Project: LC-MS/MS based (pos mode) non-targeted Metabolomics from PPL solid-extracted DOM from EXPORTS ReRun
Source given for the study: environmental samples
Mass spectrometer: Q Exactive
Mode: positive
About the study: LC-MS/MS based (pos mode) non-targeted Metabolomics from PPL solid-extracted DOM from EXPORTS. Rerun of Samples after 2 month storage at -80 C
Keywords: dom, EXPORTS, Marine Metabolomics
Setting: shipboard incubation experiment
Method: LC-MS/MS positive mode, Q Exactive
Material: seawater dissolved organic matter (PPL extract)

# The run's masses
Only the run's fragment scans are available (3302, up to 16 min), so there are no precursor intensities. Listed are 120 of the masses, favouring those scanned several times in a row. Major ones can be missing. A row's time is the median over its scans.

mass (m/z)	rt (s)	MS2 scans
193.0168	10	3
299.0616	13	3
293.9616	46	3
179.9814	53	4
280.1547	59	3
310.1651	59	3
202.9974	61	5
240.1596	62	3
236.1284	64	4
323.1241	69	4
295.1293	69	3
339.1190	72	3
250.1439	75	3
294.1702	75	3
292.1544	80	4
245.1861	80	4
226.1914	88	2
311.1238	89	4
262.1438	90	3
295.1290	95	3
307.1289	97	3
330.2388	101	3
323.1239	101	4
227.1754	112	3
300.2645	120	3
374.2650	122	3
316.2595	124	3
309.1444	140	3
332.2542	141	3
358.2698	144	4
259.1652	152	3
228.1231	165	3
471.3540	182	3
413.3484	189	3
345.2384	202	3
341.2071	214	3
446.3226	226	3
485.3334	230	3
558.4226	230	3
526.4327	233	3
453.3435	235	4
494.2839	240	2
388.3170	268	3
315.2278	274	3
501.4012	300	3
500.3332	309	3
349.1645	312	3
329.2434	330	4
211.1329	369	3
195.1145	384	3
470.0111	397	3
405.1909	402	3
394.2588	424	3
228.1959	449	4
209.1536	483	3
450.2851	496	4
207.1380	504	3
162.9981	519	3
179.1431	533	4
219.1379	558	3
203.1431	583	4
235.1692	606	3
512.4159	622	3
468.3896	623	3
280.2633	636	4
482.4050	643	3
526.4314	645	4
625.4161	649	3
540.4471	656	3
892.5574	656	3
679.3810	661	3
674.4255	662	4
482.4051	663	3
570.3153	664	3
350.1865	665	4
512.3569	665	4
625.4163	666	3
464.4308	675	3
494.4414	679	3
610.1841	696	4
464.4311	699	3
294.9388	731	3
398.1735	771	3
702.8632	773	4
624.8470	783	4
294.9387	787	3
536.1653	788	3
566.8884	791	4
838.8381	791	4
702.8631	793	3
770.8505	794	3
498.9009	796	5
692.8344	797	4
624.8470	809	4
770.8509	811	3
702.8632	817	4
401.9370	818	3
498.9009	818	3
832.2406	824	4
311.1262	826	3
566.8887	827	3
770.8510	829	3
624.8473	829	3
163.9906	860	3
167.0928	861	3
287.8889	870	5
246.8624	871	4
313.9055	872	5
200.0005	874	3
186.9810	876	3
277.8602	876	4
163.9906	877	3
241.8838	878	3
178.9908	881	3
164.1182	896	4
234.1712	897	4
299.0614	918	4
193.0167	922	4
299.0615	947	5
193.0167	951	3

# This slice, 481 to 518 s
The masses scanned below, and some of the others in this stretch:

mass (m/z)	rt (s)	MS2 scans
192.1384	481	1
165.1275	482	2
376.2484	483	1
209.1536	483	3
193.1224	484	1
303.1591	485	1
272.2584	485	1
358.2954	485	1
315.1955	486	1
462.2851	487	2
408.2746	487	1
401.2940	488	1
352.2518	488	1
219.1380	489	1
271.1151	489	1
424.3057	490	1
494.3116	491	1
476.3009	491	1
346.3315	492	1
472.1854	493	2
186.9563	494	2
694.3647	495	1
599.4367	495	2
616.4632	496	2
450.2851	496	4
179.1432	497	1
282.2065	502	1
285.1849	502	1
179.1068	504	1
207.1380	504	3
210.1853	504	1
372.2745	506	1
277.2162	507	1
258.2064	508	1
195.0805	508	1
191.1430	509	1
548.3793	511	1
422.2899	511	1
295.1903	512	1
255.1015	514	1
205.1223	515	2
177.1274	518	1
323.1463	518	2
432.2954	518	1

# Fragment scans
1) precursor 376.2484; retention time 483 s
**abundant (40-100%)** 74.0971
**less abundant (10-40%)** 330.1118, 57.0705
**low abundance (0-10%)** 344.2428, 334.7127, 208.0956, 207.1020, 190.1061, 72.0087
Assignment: Best ion formula, uncertain: C22H34NO4+. Estimated probability 0.84.
Annotated peaks:
57.0705 C4H9+
72.0087 C2H2NO2+
74.0971 C4H12N+
207.1020 C12H15O3+

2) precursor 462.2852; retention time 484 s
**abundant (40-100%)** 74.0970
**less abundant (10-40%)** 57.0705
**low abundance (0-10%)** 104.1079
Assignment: Best ion formula, uncertain: C26H40NO6+. This scan alone may not settle the call. Estimated probability 0.73.
Annotated peaks:
57.0705 C4H9+

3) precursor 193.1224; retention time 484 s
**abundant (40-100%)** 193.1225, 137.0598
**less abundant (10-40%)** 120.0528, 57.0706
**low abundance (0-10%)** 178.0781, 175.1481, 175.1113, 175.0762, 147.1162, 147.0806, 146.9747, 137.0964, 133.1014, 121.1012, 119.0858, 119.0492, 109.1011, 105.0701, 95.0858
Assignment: C12H17O2+; most likely C12H16O2 as [M+H]+. No structure assigned. Estimated probability 0.73.
Annotated peaks:
57.0706 C4H9+
95.0858 C7H11+ (C5H6O2 lost)
105.0701 C8H9+ (C4H8O2 lost)
109.1011 C8H13+ (C4H4O2 lost)
119.0492 C8H7O+ (C4H10O lost)
119.0858 C9H11+ (C3H6O2 lost)
121.1012 C9H13+ (C3H4O2 lost)
133.1014 C10H13+ (C2H4O2 lost)
137.0598 C8H9O2+ (C4H8 lost)
137.0964 C9H13O+ (C3H4O lost)
147.0806 C10H11O+ (C2H6O lost)
147.1162 C11H15+ (CH2O2 lost)
175.1113 C12H15O+ (H2O lost)
193.1225 precursor

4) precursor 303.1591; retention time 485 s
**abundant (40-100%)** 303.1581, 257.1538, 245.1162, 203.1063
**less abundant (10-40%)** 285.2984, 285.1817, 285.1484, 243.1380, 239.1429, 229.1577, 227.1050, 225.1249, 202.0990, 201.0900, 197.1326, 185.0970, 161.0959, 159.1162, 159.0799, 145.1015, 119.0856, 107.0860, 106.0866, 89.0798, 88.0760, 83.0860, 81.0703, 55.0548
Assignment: Precursor loses H2O to 285.1484, CH2O2 to 257.1538, C2H4O2 to 243.1380, CH2O2 + H2O to 239.1429. Low-mass fragments fit 145.1015 C11H13+, 119.0856 C9H11+, 107.0860 C8H11+, 106.0866 C4H12NO2+, 88.0760 C4H10NO+, 83.0860 C6H11+, 81.0703 C6H9+, 55.0548 C4H7+. No confident formula. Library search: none.

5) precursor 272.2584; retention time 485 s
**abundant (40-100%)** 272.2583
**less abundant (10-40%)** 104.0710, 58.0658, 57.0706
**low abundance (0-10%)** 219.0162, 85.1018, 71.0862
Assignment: Likely 2-(Dodecyldimethylammonio)acetate, CCCCCCCCCCCC[N+](C)(C)CC(=O)[O-] or a close isomer (C16H33NO2, [M+H]+). Estimated probability 0.82.
Annotated peaks:
57.0706 C4H9+
58.0658 C3H8N+
71.0862 C5H11+
85.1018 C6H13+
104.0710 C4H10NO2+
272.2583 precursor

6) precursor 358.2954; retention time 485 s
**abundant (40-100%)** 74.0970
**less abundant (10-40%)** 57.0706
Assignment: Best ion formula, uncertain: C20H40NO4+. Estimated probability 0.88.
Annotated peaks:
57.0706 C4H9+
74.0970 C4H12N+

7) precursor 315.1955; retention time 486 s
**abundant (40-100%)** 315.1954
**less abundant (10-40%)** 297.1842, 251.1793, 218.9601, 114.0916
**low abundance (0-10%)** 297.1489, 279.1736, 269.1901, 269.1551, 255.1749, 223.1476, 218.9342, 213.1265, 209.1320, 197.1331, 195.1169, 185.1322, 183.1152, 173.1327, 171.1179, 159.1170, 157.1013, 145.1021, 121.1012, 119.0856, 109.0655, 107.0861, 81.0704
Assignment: Composition C20H27O3+; not identified further. Estimated probability 1.00.
Annotated peaks:
81.0704 C6H9+
107.0861 C8H11+
109.0655 C7H9O+
119.0856 C9H11+
121.1012 C9H13+
145.1021 C11H13+
157.1013 C12H13+
159.1170 C12H15+
171.1179 C13H15+
173.1327 C13H17+
185.1322 C14H17+
195.1169 C15H15+
197.1331 C15H17+
251.1793 C19H23+ (CH2O2 + H2O lost)
255.1749 C18H23O+ (C2H4O2 lost)
269.1551 C18H21O2+ (C2H6O lost)
269.1901 C19H25O+ (CH2O2 lost)
315.1954 precursor

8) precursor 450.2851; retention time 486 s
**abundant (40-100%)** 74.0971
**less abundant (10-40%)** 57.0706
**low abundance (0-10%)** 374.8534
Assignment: Low-mass fragments fit 74.0971 C4H12N+. Tentative formulas, best first: C25H40NO6+ 0.25. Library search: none.

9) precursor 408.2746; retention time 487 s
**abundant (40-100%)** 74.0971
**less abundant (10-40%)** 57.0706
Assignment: Best ion formula, uncertain: C23H38NO5+. This scan alone may not settle the call. Estimated probability 0.77.
Annotated peaks:
57.0706 C4H9+
74.0971 C4H12N+

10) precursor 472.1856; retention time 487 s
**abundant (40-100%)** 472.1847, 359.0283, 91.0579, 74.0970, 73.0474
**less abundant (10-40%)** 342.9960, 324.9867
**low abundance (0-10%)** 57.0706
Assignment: Reads as metal adduct ion. Estimated probability 0.95.

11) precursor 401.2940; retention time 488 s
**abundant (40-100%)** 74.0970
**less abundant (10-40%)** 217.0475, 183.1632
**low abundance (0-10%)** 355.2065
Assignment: Low-mass fragments fit 74.0970 C4H12N+. Tentative formulas, best first: C28H37N2+ 0.10. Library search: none.

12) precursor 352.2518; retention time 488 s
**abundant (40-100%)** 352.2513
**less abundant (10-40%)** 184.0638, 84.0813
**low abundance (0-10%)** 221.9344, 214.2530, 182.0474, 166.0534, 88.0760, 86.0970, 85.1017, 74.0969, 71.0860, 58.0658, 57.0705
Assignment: Composition C17H38NO4S+; not identified further. Estimated probability 0.99.
Annotated peaks:
57.0705 C4H9+
58.0658 C3H8N+
71.0860 C5H11+
74.0969 C4H12N+
84.0813 C5H10N+
85.1017 C6H13+
86.0970 C5H12N+
88.0760 C4H10NO+
166.0534 C5H12NO3S+
184.0638 C5H14NO4S+
214.2530 C14H32N+
352.2513 precursor

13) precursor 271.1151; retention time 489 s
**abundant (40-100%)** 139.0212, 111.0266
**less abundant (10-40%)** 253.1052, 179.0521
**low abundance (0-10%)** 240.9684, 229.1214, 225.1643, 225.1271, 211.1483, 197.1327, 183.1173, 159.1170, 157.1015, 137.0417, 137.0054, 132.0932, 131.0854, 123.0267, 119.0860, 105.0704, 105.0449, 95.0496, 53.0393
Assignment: C17H19OS+; most likely C17H18OS as [M+H]+. No structure assigned. Estimated probability 0.79.
Annotated peaks:
53.0393 C4H5+
95.0496 C6H7O+
105.0704 C8H9+
111.0266 C6H7S+
119.0860 C9H11+
123.0267 C7H7S+
131.0854 C10H11+
137.0054 C7H5OS+
137.0417 C8H9S+
139.0212 C7H7OS+
157.1015 C12H13+
159.1170 C12H15+
179.0521 C10H11OS+ (C7H8 lost)
183.1173 C14H15+ (C3H4OS lost)
197.1327 C15H17+ (C2H2OS lost)
211.1483 C16H19+ (COS lost)
225.1271 C16H17O+ (CH2S lost)
253.1052 C17H17S+ (H2O lost)

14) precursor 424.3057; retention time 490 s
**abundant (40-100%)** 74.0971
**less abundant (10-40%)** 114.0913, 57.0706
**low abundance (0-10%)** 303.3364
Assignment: Best ion formula, uncertain: C24H42NO5+. Estimated probability 0.72.
Annotated peaks:
57.0706 C4H9+
74.0971 C4H12N+
114.0913 C6H12NO+

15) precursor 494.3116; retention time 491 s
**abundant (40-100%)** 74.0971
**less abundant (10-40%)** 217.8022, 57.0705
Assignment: Best ion formula, uncertain: C27H44NO7+. Another ion of the same compound would help confirm this. Estimated probability 0.75.
Annotated peaks:
57.0705 C4H9+
74.0971 C4H12N+

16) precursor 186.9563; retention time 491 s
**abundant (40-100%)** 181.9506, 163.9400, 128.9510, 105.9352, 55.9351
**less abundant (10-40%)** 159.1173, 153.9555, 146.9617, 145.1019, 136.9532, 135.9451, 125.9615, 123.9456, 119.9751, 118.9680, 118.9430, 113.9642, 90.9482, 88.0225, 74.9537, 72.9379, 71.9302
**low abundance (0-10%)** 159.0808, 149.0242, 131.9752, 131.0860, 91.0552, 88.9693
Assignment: Reads as inorganic or metal-containing ion. Estimated probability 0.80.

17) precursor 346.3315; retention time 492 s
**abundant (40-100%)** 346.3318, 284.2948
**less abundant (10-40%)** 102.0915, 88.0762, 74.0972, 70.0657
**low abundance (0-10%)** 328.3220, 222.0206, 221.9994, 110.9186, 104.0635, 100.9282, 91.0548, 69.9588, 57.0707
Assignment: Tentatively 2-[2-(2-hydroxyethoxy)ethyl-tetradecylamino]ethanol, CCCCCCCCCCCCCCN(CCO)CCOCCO or a related isomer (C20H43NO3, [M+H]+). Estimated probability 0.51.
Annotated peaks:
57.0707 C4H9+
70.0657 C4H8N+
74.0972 C4H12N+
88.0762 C4H10NO+
91.0548 C7H7+
102.0915 C5H12NO+
284.2948 C18H38NO+ (C2H6O2 lost)
328.3220 C20H42NO2+ (H2O lost)
346.3318 precursor

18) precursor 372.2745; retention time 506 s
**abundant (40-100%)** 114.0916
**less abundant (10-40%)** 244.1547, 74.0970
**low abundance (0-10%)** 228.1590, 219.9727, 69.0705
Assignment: Composition C20H38NO5+; not identified further. Estimated probability 0.99.
Annotated peaks:
69.0705 C5H9+
74.0970 C4H12N+
114.0916 C6H12NO+
244.1547 C12H22NO4+

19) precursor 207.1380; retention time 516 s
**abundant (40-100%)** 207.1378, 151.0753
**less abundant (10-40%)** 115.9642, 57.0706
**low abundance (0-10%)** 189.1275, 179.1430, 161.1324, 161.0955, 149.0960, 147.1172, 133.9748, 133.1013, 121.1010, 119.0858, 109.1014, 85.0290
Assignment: C13H19O2+; most likely C13H18O2 as [M+H]+. No structure assigned. Estimated probability 0.76.
Annotated peaks:
57.0706 C4H9+
85.0290 C4H5O2+
109.1014 C8H13+ (C5H6O2 lost)
119.0858 C9H11+ (C4H8O2 lost)
121.1010 C9H13+ (C4H6O2 lost)
133.1013 C10H13+ (C3H6O2 lost)
147.1172 C11H15+ (C2H4O2 lost)
149.0960 C10H13O+ (C3H6O lost)
151.0753 C9H11O2+ (C4H8 lost)
161.1324 C12H17+ (CH2O2 lost)
179.1430 C12H19O+ (CO lost)
189.1275 C13H17O+ (H2O lost)
207.1378 precursor

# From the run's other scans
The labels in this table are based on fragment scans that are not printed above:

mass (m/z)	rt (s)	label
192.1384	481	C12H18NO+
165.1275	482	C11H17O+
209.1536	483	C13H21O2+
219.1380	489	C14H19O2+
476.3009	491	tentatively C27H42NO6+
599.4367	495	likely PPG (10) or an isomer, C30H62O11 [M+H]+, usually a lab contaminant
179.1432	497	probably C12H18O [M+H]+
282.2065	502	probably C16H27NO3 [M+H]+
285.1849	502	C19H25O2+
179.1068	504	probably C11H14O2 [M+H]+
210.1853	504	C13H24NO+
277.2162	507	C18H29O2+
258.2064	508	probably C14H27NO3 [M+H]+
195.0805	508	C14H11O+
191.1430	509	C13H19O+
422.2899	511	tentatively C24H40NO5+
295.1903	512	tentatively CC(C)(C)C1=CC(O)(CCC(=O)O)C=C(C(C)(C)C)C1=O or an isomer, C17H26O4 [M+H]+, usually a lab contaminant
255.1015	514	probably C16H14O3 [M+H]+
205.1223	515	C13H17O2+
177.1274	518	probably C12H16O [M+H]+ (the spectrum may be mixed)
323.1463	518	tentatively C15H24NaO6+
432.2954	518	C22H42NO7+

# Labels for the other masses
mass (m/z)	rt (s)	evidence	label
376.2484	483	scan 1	tentatively C22H34NO4+
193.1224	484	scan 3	probably C12H16O2 [M+H]+
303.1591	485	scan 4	unknown
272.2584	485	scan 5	likely 2-(Dodecyldimethylammonio)acetate or an isomer, C16H33NO2 [M+H]+, usually a lab contaminant
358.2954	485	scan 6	tentatively C20H40NO4+
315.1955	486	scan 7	C20H27O3+
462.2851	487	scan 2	tentatively C26H40NO6+
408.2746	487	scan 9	tentatively C23H38NO5+
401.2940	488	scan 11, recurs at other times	unknown (perhaps background, or a peak's tail)
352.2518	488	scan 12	C17H38NO4S+
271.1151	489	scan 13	probably C17H18OS [M+H]+
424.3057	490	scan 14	tentatively C24H42NO5+
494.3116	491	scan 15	tentatively C27H44NO7+
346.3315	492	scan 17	tentatively 2-[2-(2-hydroxyethoxy)ethyl-tetradecylamino]ethanol or an isomer, C20H43NO3 [M+H]+, usually a lab contaminant
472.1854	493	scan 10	probably a metal adduct ion
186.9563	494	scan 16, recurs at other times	probably an inorganic or metal-containing ion (perhaps background, or a peak's tail)
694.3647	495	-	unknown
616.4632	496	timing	probably [M+NH4]+ of the molecule that gives 599.4367 (likely PPG (10) or an isomer), usually a lab contaminant
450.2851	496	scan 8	unknown
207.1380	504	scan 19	probably C13H18O2 [M+H]+
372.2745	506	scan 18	C20H38NO5+
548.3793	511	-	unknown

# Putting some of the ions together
- At 495 s, 2 masses probably come from one molecule, likely PPG (10) or an isomer (C30H62O11), usually a lab contaminant: 599.4367 [M+H]+ and 616.4632 [M+NH4]+.